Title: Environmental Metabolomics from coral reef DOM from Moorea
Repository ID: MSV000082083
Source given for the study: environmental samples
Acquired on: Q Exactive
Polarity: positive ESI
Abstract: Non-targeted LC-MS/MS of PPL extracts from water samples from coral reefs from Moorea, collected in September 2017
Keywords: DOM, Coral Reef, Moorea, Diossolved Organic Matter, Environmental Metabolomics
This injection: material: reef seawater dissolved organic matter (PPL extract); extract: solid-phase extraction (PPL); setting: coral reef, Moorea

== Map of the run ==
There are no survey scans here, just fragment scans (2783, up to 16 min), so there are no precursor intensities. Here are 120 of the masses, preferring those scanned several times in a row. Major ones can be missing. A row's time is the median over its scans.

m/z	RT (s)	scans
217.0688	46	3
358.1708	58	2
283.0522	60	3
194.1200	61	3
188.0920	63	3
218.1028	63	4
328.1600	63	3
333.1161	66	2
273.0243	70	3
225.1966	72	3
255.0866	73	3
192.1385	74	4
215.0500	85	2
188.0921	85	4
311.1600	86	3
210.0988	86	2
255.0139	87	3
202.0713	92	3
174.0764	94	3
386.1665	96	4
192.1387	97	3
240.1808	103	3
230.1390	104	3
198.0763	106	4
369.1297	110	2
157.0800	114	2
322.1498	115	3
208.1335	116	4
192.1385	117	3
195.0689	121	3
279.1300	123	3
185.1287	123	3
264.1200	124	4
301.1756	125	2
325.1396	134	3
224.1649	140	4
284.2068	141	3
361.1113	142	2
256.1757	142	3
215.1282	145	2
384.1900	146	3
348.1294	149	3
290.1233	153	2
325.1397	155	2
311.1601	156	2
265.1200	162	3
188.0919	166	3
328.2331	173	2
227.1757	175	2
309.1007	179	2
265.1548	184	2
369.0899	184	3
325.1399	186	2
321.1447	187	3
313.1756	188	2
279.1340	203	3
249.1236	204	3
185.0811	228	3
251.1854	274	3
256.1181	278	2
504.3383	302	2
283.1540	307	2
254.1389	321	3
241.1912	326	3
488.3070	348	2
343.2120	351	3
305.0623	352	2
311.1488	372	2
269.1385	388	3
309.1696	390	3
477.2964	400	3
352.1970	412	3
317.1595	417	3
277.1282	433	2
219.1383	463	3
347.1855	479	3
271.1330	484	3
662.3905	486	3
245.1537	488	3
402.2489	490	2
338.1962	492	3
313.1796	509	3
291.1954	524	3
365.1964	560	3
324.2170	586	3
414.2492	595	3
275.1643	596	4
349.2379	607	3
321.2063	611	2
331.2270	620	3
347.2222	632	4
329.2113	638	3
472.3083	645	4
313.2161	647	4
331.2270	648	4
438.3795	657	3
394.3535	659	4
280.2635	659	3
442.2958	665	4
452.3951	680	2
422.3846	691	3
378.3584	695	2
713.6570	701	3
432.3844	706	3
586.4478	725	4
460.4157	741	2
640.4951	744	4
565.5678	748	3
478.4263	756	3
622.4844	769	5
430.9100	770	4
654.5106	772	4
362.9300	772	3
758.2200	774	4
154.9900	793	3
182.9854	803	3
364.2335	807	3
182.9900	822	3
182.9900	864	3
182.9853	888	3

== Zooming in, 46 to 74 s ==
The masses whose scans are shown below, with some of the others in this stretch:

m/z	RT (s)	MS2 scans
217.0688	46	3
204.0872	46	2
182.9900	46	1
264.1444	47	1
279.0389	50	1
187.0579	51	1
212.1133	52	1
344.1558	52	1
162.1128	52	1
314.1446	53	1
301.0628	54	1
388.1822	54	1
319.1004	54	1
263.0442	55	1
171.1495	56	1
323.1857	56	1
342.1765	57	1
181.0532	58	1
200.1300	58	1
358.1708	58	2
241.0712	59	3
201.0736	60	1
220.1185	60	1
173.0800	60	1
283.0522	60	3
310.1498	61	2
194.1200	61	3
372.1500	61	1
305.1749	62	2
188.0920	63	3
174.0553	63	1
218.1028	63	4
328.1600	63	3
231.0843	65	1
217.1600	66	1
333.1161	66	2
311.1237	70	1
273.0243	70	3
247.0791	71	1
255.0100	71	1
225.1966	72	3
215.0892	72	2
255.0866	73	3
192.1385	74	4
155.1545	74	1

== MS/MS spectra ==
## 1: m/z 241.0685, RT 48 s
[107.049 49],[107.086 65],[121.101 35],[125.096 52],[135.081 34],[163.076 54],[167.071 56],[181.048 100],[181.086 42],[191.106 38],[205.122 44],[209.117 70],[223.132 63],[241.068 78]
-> C9H14NaO6+; most likely C9H14O6 as [M+Na]+. No structure assigned. Confidence 0.96.
Annotated peaks:
  m/z 107.049 C7H7O+
  m/z 167.071 C9H11O3+
  m/z 181.048 C7H10NaO4+ (C2H4O2 lost)
  m/z 241.068 C9H14NaO6+ (precursor)

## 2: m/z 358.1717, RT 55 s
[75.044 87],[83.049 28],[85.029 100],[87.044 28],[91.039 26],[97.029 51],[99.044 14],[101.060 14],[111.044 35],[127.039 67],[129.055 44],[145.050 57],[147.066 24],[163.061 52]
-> C13H28NO10+; most likely C13H24O10 as [M+NH4]+. No structure assigned. Confidence 1.00. Likely class: Organooxygen compounds.
Annotated peaks:
  m/z 75.044 C3H7O2+
  m/z 83.049 C5H7O+
  m/z 85.029 C4H5O2+
  m/z 87.044 C4H7O2+
  m/z 91.039 C3H7O3+
  m/z 97.029 C5H5O2+
  m/z 99.044 C5H7O2+
  m/z 101.060 C5H9O2+
  m/z 111.044 C6H7O2+
  m/z 127.039 C6H7O3+
  m/z 129.055 C6H9O3+
  m/z 145.050 C6H9O4+
  m/z 147.066 C6H11O4+
  m/z 163.061 C6H11O5+

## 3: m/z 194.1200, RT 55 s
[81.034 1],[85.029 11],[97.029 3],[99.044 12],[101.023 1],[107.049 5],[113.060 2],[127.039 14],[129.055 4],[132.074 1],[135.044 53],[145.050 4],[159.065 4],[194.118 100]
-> Ion formula C11H16NO2+; adduct and structure open. Confidence 0.91.
Annotated peaks:
  m/z 85.029 C4H5O2+
  m/z 97.029 C5H5O2+ (C6H11N lost)
  m/z 99.044 C5H7O2+ (C6H9N lost)
  m/z 107.049 C7H7O+ (C4H9NO lost)
  m/z 135.044 C8H7O2+ (C3H9N lost)
  m/z 194.118 C11H16NO2+ (precursor)

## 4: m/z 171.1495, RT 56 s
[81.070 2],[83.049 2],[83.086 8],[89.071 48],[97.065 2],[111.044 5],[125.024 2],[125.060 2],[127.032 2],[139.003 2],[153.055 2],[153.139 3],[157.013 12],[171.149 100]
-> C9H19N2O+; most likely C9H18N2O as [M+H]+. No structure assigned. Confidence 0.93.
Annotated peaks:
  m/z 81.070 C6H9+ (C3H10N2O lost)
  m/z 83.049 C5H7O+ (C4H12N2 lost)
  m/z 83.086 C6H11+ (C3H8N2O lost)
  m/z 89.071 C3H9N2O+ (C6H10 lost)
  m/z 153.139 C9H17N2+ (H2O lost)
  m/z 171.149 C9H19N2O+ (precursor)

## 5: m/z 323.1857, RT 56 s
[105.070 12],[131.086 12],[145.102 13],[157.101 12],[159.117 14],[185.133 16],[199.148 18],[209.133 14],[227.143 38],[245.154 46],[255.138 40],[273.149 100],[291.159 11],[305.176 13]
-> C18H27O5+; most likely C18H26O5 as [M+H]+. No structure assigned. Confidence 0.90.
Annotated peaks:
  m/z 105.070 C8H9+
  m/z 157.101 C12H13+
  m/z 159.117 C12H15+
  m/z 185.133 C14H17+
  m/z 199.148 C15H19+
  m/z 209.133 C16H17+
  m/z 227.143 C16H19O+
  m/z 245.154 C16H21O2+ (C2H6O3 lost)
  m/z 255.138 C17H19O2+
  m/z 273.149 C17H21O3+
  m/z 291.159 C17H23O4+ (CH4O lost)

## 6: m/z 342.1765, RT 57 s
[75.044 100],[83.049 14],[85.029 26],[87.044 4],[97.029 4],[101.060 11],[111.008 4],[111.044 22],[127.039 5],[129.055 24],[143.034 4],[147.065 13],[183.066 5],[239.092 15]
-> C13H28NO9+; most likely C13H24O9 as [M+NH4]+. No structure assigned. Confidence 0.99. Likely class: Organooxygen compounds.
Annotated peaks:
  m/z 75.044 C3H7O2+
  m/z 83.049 C5H7O+
  m/z 85.029 C4H5O2+
  m/z 87.044 C4H7O2+
  m/z 97.029 C5H5O2+
  m/z 101.060 C5H9O2+
  m/z 111.044 C6H7O2+
  m/z 127.039 C6H7O3+
  m/z 129.055 C6H9O3+
  m/z 147.065 C6H11O4+
  m/z 183.066 C9H11O4+
  m/z 239.092 C12H15O5+

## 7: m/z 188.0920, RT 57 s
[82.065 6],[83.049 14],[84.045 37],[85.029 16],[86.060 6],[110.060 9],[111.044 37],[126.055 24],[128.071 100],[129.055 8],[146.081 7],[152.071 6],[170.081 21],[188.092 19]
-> Ion formula C8H14NO4+; adduct and structure open. May be an in-source fragment. Confidence 1.00.
Annotated peaks:
  m/z 82.065 C5H8N+
  m/z 83.049 C5H7O+
  m/z 84.045 C4H6NO+
  m/z 85.029 C4H5O2+
  m/z 86.060 C4H8NO+
  m/z 110.060 C6H8NO+ (C2H6O3 lost)
  m/z 111.044 C6H7O2+ (C2H7NO2 lost)
  m/z 126.055 C6H8NO2+ (C2H6O2 lost)
  m/z 128.071 C6H10NO2+ (C2H4O2 lost)
  m/z 129.055 C6H9O3+ (C2H5NO lost)
  m/z 146.081 C6H12NO3+ (C2H2O lost)
  m/z 152.071 C8H10NO2+ (2 H2O lost)
  m/z 170.081 C8H12NO3+ (H2O lost)
  m/z 188.092 C8H14NO4+ (precursor)

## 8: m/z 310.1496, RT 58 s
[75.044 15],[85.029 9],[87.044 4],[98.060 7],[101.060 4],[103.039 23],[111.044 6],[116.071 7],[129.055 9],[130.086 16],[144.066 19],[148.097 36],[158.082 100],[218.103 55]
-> C12H24NO8+; most likely C12H23NO8 as [M+H]+. No structure assigned. Confidence 0.91.
Annotated peaks:
  m/z 75.044 C3H7O2+
  m/z 85.029 C4H5O2+
  m/z 98.060 C5H8NO+
  m/z 101.060 C5H9O2+
  m/z 103.039 C4H7O3+
  m/z 111.044 C6H7O2+
  m/z 116.071 C5H10NO2+
  m/z 129.055 C6H9O3+
  m/z 130.086 C6H12NO2+
  m/z 144.066 C6H10NO3+
  m/z 148.097 C6H14NO3+
  m/z 158.082 C7H12NO3+
  m/z 218.103 C9H16NO5+ (C3H8O3 lost)
Ranked candidates for C12H23NO8 [M+H]+:
  COC1OC(CC2(CO)NCC(O)C2O)C(O)C(O)C1O (7%)
  COC1OC(CN2CC(O)C(O)C2CO)C(O)C(O)C1O (5%)
  something else (88%)

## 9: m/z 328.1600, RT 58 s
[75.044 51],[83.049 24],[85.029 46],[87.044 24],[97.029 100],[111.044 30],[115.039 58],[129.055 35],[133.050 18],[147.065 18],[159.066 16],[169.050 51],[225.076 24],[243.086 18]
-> C12H26NO9+; most likely C12H22O9 as [M+NH4]+. No structure assigned. Confidence 0.96. Likely class: Organooxygen compounds.
Annotated peaks:
  m/z 75.044 C3H7O2+
  m/z 83.049 C5H7O+
  m/z 85.029 C4H5O2+
  m/z 87.044 C4H7O2+
  m/z 97.029 C5H5O2+
  m/z 111.044 C6H7O2+
  m/z 115.039 C5H7O3+
  m/z 129.055 C6H9O3+
  m/z 133.050 C5H9O4+
  m/z 147.065 C6H11O4+
  m/z 159.066 C7H11O4+
  m/z 169.050 C8H9O4+
  m/z 225.076 C11H13O5+
  m/z 243.086 C11H15O6+

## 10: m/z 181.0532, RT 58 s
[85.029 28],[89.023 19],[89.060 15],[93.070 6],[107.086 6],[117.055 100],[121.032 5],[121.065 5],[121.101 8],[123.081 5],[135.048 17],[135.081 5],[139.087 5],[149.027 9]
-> C6H13O4S+; most likely C6H12O4S as [M+H]+. No structure assigned. Confidence 0.90.
Annotated peaks:
  m/z 85.029 C4H5O2+
  m/z 89.023 C3H5O3+ (C3H8OS lost)
  m/z 89.060 C4H9O2+ (C2H4O2S lost)
  m/z 117.055 C5H9O3+ (CH4OS lost)
  m/z 121.032 C4H9O2S+ (C2H4O2 lost)
  m/z 135.048 C5H11O2S+ (CH2O2 lost)
  m/z 149.027 C5H9O3S+ (CH4O lost)

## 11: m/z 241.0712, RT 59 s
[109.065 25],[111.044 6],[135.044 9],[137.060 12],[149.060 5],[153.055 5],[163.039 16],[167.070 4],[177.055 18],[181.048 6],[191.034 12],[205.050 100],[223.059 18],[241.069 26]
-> C11H13O6+; most likely C11H12O6 as [M+H]+. No structure assigned. Confidence 0.99.
Annotated peaks:
  m/z 109.065 C7H9O+
  m/z 111.044 C6H7O2+
  m/z 135.044 C8H7O2+
  m/z 137.060 C8H9O2+
  m/z 149.060 C9H9O2+ (C2H4O4 lost)
  m/z 153.055 C8H9O3+ (C3H4O3 lost)
  m/z 163.039 C9H7O3+ (C2H6O3 lost)
  m/z 167.070 C9H11O3+ (C2H2O3 lost)
  m/z 177.055 C10H9O3+ (CH2O2 + H2O lost)
  m/z 191.034 C10H7O4+
  m/z 205.050 C11H9O4+ (2 H2O lost)
  m/z 241.069 C11H13O6+ (precursor)

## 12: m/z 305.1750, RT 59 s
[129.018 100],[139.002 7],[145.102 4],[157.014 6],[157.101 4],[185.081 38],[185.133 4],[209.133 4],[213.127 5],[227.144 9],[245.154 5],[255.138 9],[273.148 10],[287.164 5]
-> Ion formula C18H25O4+; adduct and structure open. This ion alone may not settle the call. Confidence 0.96.
Annotated peaks:
  m/z 129.018 C5H5O4+
  m/z 185.081 C9H13O4+
  m/z 185.133 C14H17+
  m/z 209.133 C16H17+
  m/z 213.127 C15H17O+ (C3H8O3 lost)
  m/z 227.144 C16H19O+ (C2H6O3 lost)
  m/z 245.154 C16H21O2+ (C2H4O2 lost)
  m/z 255.138 C17H19O2+
  m/z 273.148 C17H21O3+ (CH4O lost)
  m/z 287.164 C18H23O3+ (H2O lost)

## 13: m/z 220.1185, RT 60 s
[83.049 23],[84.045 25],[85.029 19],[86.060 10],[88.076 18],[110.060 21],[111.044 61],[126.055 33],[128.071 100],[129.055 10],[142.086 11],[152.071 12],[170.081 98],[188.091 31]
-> C9H18NO5+; most likely C9H17NO5 as [M+H]+. No structure assigned. Confidence 0.99. Likely class: Organooxygen compounds.
Annotated peaks:
  m/z 83.049 C5H7O+
  m/z 84.045 C4H6NO+
  m/z 85.029 C4H5O2+
  m/z 86.060 C4H8NO+
  m/z 88.076 C4H10NO+
  m/z 110.060 C6H8NO+
  m/z 111.044 C6H7O2+
  m/z 126.055 C6H8NO2+
  m/z 128.071 C6H10NO2+ (C3H8O3 lost)
  m/z 129.055 C6H9O3+ (C3H9NO2 lost)
  m/z 142.086 C7H12NO2+ (C2H6O3 lost)
  m/z 152.071 C8H10NO2+
  m/z 170.081 C8H12NO3+
  m/z 188.091 C8H14NO4+ (CH4O lost)

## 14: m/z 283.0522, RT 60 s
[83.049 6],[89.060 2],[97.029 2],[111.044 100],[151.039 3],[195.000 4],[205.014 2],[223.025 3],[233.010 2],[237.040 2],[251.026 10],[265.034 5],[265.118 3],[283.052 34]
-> Level 4: C17H12ClO2+.
Annotated peaks:
  m/z 83.049 C5H7O+
  m/z 111.044 C6H7O2+
  m/z 251.026 C16H8ClO+ (CH4O lost)
  m/z 283.052 C17H12ClO2+ (precursor)

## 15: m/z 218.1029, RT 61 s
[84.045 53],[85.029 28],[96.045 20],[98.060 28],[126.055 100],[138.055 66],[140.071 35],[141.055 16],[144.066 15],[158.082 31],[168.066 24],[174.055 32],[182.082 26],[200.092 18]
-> Ion formula C9H16NO5+; adduct and structure open. Confidence 1.00.
Annotated peaks:
  m/z 84.045 C4H6NO+
  m/z 85.029 C4H5O2+
  m/z 96.045 C5H6NO+
  m/z 98.060 C5H8NO+
  m/z 126.055 C6H8NO2+ (C3H8O3 lost)
  m/z 138.055 C7H8NO2+
  m/z 140.071 C7H10NO2+ (C2H6O3 lost)
  m/z 141.055 C7H9O3+ (C2H7NO2 lost)
  m/z 144.066 C6H10NO3+ (C3H6O2 lost)
  m/z 158.082 C7H12NO3+ (C2H4O2 lost)
  m/z 168.066 C8H10NO3+
  m/z 182.082 C9H12NO3+ (2 H2O lost)
  m/z 200.092 C9H14NO4+ (H2O lost)

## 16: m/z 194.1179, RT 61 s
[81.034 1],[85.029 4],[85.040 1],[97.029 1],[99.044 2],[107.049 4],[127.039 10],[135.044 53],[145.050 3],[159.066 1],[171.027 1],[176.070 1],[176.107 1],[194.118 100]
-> Ion formula C11H16NO2+; adduct and structure open. Confidence 1.00.
Annotated peaks:
  m/z 85.029 C4H5O2+
  m/z 99.044 C5H7O2+ (C6H9N lost)
  m/z 107.049 C7H7O+ (C4H9NO lost)
  m/z 135.044 C8H7O2+ (C3H9N lost)
  m/z 194.118 C11H16NO2+ (precursor)

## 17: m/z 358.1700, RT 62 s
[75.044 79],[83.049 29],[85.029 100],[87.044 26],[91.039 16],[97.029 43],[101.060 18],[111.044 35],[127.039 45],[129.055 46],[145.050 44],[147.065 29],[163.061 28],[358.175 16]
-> C13H28NO10+; most likely C13H24O10 as [M+NH4]+. No structure assigned. Confidence 0.99. Likely class: Organooxygen compounds.
Annotated peaks:
  m/z 75.044 C3H7O2+
  m/z 83.049 C5H7O+
  m/z 85.029 C4H5O2+
  m/z 87.044 C4H7O2+
  m/z 91.039 C3H7O3+
  m/z 97.029 C5H5O2+
  m/z 101.060 C5H9O2+
  m/z 111.044 C6H7O2+
  m/z 127.039 C6H7O3+
  m/z 129.055 C6H9O3+
  m/z 145.050 C6H9O4+
  m/z 147.065 C6H11O4+
  m/z 163.061 C6H11O5+
  m/z 358.175 C13H28NO10+ (precursor)

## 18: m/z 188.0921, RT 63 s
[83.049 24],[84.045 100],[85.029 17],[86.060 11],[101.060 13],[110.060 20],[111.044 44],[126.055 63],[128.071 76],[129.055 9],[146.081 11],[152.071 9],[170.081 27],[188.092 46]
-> Ion formula C8H14NO4+; adduct and structure open. Confidence 1.00. Likely class: Organooxygen compounds. May be an in-source fragment.
Annotated peaks:
  m/z 83.049 C5H7O+
  m/z 84.045 C4H6NO+
  m/z 85.029 C4H5O2+
  m/z 86.060 C4H8NO+
  m/z 101.060 C5H9O2+ (C3H5NO2 lost)
  m/z 110.060 C6H8NO+ (C2H6O3 lost)
  m/z 111.044 C6H7O2+ (C2H7NO2 lost)
  m/z 126.055 C6H8NO2+ (C2H6O2 lost)
  m/z 128.071 C6H10NO2+ (C2H4O2 lost)
  m/z 129.055 C6H9O3+ (C2H5NO lost)
  m/z 146.081 C6H12NO3+ (C2H2O lost)
  m/z 152.071 C8H10NO2+ (2 H2O lost)
  m/z 170.081 C8H12NO3+ (H2O lost)
  m/z 188.092 C8H14NO4+ (precursor)

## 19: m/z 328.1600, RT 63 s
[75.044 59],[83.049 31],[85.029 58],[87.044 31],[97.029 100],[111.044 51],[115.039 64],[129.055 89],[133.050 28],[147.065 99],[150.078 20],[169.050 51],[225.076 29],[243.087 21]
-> C12H26NO9+; most likely C12H22O9 as [M+NH4]+. No structure assigned. Confidence 0.95. Likely class: Organooxygen compounds.
Annotated peaks:
  m/z 75.044 C3H7O2+
  m/z 83.049 C5H7O+
  m/z 85.029 C4H5O2+
  m/z 87.044 C4H7O2+
  m/z 97.029 C5H5O2+
  m/z 111.044 C6H7O2+
  m/z 115.039 C5H7O3+
  m/z 129.055 C6H9O3+
  m/z 133.050 C5H9O4+
  m/z 147.065 C6H11O4+
  m/z 169.050 C8H9O4+
  m/z 225.076 C11H13O5+
  m/z 243.087 C11H15O6+

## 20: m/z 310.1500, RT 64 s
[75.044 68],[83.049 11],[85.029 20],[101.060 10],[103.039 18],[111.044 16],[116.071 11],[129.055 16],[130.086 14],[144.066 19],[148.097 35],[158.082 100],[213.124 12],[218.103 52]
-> C12H24NO8+; most likely C12H23NO8 as [M+H]+. No structure assigned. Confidence 0.87.
Annotated peaks:
  m/z 75.044 C3H7O2+
  m/z 83.049 C5H7O+
  m/z 85.029 C4H5O2+
  m/z 101.060 C5H9O2+
  m/z 103.039 C4H7O3+
  m/z 111.044 C6H7O2+
  m/z 116.071 C5H10NO2+
  m/z 129.055 C6H9O3+
  m/z 130.086 C6H12NO2+
  m/z 144.066 C6H10NO3+
  m/z 148.097 C6H14NO3+
  m/z 158.082 C7H12NO3+
  m/z 218.103 C9H16NO5+ (C3H8O3 lost)
Ranked candidates for C12H23NO8 [M+H]+:
  COC1OC(CC2(CO)NCC(O)C2O)C(O)C(O)C1O (7%)
  COC1OC(CN2CC(O)C(O)C2CO)C(O)C(O)C1O (5%)
  something else (88%)

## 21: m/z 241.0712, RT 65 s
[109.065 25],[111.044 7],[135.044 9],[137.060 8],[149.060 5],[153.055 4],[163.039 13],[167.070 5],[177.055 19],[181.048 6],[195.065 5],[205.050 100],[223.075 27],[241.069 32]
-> C11H13O6+; most likely C11H12O6 as [M+H]+. No structure assigned. Confidence 0.98.
Annotated peaks:
  m/z 109.065 C7H9O+
  m/z 111.044 C6H7O2+
  m/z 135.044 C8H7O2+
  m/z 137.060 C8H9O2+
  m/z 149.060 C9H9O2+ (C2H4O4 lost)
  m/z 153.055 C8H9O3+ (C3H4O3 lost)
  m/z 163.039 C9H7O3+ (C2H6O3 lost)
  m/z 167.070 C9H11O3+ (C2H2O3 lost)
  m/z 177.055 C10H9O3+ (CH2O2 + H2O lost)
  m/z 195.065 C10H11O4+ (CH2O2 lost)
  m/z 205.050 C11H9O4+ (2 H2O lost)
  m/z 241.069 C11H13O6+ (precursor)

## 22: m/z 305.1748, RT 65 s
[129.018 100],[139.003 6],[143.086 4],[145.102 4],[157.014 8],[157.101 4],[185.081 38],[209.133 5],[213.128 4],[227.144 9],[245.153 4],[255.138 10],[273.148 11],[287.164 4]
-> Ion formula C18H25O4+; adduct and structure open. This ion alone may not settle the call. Confidence 0.95.
Annotated peaks:
  m/z 129.018 C5H5O4+
  m/z 143.086 C11H11+
  m/z 157.101 C12H13+
  m/z 185.081 C9H13O4+
  m/z 209.133 C16H17+
  m/z 213.128 C15H17O+ (C3H8O3 lost)
  m/z 227.144 C16H19O+ (C2H6O3 lost)
  m/z 245.153 C16H21O2+ (C2H4O2 lost)
  m/z 255.138 C17H19O2+
  m/z 273.148 C17H21O3+ (CH4O lost)
  m/z 287.164 C18H23O3+ (H2O lost)

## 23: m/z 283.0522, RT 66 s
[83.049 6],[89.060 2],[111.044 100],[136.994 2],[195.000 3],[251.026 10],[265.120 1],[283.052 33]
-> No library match. Formula candidates: C17H12ClO2+, score 0.86. Under C17H12ClO2+: fragment formulas: 251.026 C16H8ClO+, 111.044 C6H7O2+, 83.049 C5H7O+. Precursor loses CH4O to 251.026.

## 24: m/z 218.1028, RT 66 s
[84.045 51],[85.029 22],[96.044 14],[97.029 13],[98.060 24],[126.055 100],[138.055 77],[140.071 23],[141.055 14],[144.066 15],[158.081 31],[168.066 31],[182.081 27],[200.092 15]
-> Ion formula C9H16NO5+; adduct and structure open. Confidence 1.00.
Annotated peaks:
  m/z 84.045 C4H6NO+
  m/z 85.029 C4H5O2+
  m/z 96.044 C5H6NO+
  m/z 97.029 C5H5O2+
  m/z 98.060 C5H8NO+
  m/z 126.055 C6H8NO2+ (C3H8O3 lost)
  m/z 138.055 C7H8NO2+
  m/z 140.071 C7H10NO2+ (C2H6O3 lost)
  m/z 141.055 C7H9O3+ (C2H7NO2 lost)
  m/z 144.066 C6H10NO3+ (C3H6O2 lost)
  m/z 158.081 C7H12NO3+ (C2H4O2 lost)
  m/z 168.066 C8H10NO3+
  m/z 182.081 C9H12NO3+ (2 H2O lost)
  m/z 200.092 C9H14NO4+ (H2O lost)

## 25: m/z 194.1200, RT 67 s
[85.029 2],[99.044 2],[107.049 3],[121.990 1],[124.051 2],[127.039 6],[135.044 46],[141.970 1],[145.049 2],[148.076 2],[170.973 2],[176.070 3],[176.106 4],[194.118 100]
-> Ion formula C11H16NO2+; adduct and structure open. Confidence 0.92.
Annotated peaks:
  m/z 85.029 C4H5O2+
  m/z 107.049 C7H7O+ (C4H9NO lost)
  m/z 135.044 C8H7O2+ (C3H9N lost)
  m/z 176.106 C11H14NO+ (H2O lost)
  m/z 194.118 C11H16NO2+ (precursor)

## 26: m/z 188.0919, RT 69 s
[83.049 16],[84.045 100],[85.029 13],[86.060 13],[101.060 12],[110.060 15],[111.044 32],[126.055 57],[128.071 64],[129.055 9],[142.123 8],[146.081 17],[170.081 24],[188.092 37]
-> Ion formula C8H14NO4+; adduct and structure open. Confidence 1.00. Likely class: Organooxygen compounds.
Annotated peaks:
  m/z 83.049 C5H7O+
  m/z 84.045 C4H6NO+
  m/z 85.029 C4H5O2+
  m/z 86.060 C4H8NO+
  m/z 101.060 C5H9O2+ (C3H5NO2 lost)
  m/z 110.060 C6H8NO+ (C2H6O3 lost)
  m/z 111.044 C6H7O2+ (C2H7NO2 lost)
  m/z 126.055 C6H8NO2+ (C2H6O2 lost)
  m/z 128.071 C6H10NO2+ (C2H4O2 lost)
  m/z 129.055 C6H9O3+ (C2H5NO lost)
  m/z 146.081 C6H12NO3+ (C2H2O lost)
  m/z 170.081 C8H12NO3+ (H2O lost)
  m/z 188.092 C8H14NO4+ (precursor)

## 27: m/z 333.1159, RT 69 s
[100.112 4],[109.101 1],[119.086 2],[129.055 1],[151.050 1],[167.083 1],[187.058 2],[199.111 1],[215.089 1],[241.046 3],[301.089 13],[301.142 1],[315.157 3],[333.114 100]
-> Elutes with scan 9, and together they fit one molecule, C12H22O9, as [M+NH4]+ there and [M+Na]+ here. The ion is then C12H22NaO9+.

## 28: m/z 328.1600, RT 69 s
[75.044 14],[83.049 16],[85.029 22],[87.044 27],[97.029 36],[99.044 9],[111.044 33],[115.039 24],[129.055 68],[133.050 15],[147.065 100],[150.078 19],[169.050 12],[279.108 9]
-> C12H26NO9+; most likely C12H22O9 as [M+NH4]+. No structure assigned. Confidence 0.99. Likely class: Organooxygen compounds.
Annotated peaks:
  m/z 75.044 C3H7O2+
  m/z 83.049 C5H7O+
  m/z 85.029 C4H5O2+
  m/z 87.044 C4H7O2+
  m/z 97.029 C5H5O2+
  m/z 99.044 C5H7O2+
  m/z 111.044 C6H7O2+
  m/z 115.039 C5H7O3+
  m/z 129.055 C6H9O3+
  m/z 133.050 C5H9O4+
  m/z 147.065 C6H11O4+
  m/z 169.050 C8H9O4+
  m/z 279.108 C11H19O8+

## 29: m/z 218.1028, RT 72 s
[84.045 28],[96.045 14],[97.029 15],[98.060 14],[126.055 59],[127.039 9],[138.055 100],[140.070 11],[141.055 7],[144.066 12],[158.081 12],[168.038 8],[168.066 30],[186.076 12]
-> Ion formula C9H16NO5+; adduct and structure open. Confidence 1.00.
Annotated peaks:
  m/z 84.045 C4H6NO+
  m/z 96.045 C5H6NO+
  m/z 97.029 C5H5O2+
  m/z 98.060 C5H8NO+
  m/z 126.055 C6H8NO2+ (C3H8O3 lost)
  m/z 127.039 C6H7O3+ (C3H9NO2 lost)
  m/z 138.055 C7H8NO2+
  m/z 140.070 C7H10NO2+ (C2H6O3 lost)
  m/z 141.055 C7H9O3+ (C2H7NO2 lost)
  m/z 144.066 C6H10NO3+ (C3H6O2 lost)
  m/z 158.081 C7H12NO3+ (C2H4O2 lost)
  m/z 168.066 C8H10NO3+
  m/z 186.076 C8H12NO4+ (CH4O lost)

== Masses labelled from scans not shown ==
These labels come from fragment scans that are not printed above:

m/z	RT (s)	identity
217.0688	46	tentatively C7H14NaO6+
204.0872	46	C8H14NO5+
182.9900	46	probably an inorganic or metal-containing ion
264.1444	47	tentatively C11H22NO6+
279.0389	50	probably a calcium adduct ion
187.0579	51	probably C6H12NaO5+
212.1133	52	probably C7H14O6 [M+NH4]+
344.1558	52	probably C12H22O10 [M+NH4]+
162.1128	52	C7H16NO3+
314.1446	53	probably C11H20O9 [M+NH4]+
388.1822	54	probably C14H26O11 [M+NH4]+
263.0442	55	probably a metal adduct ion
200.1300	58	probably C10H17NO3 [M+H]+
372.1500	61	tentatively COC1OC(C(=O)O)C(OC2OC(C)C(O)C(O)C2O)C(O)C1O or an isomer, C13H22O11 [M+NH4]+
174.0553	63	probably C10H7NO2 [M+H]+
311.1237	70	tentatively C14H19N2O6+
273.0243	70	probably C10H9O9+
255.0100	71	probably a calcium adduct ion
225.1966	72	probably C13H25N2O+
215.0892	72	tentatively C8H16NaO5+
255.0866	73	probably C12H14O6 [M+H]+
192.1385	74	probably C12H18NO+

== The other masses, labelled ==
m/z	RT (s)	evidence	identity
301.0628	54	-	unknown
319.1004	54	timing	probably [M+Na]+ of the molecule that gives 314.1446 (C11H20O9)
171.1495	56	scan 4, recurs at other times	probably C9H18N2O [M+H]+ (perhaps background, or a peak's tail)
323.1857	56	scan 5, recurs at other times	probably C18H26O5 [M+H]+ (perhaps background, or a peak's tail)
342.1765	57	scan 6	probably C13H24O9 [M+NH4]+
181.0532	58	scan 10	probably C6H12O4S [M+H]+
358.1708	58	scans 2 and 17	probably C13H24O10 [M+NH4]+
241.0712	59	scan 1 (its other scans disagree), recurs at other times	probably C9H14O6 [M+Na]+ (perhaps background, or a peak's tail)
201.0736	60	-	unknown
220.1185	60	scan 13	probably C9H17NO5 [M+H]+
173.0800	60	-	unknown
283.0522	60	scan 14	C17H12ClO2+
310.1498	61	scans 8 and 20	probably C12H23NO8 [M+H]+
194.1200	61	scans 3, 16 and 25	C11H16NO2+
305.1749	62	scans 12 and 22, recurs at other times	probably C18H25O4+ (perhaps background, or a peak's tail)
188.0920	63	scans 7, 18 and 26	C8H14NO4+
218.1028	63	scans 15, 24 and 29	C9H16NO5+
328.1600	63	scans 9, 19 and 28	probably C12H22O9 [M+NH4]+
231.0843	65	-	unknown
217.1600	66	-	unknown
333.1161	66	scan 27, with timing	probably [M+Na]+ of the molecule that gives 328.1600 (C12H22O9)
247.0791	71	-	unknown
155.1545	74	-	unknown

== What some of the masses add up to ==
- At 53 s, 2 masses probably come from one molecule, C11H20O9: 314.1446 [M+NH4]+ and 319.1004 [M+Na]+.
- At 63 s, 2 masses probably come from one molecule, C12H22O9: 328.1600 [M+NH4]+ and 333.1161 [M+Na]+.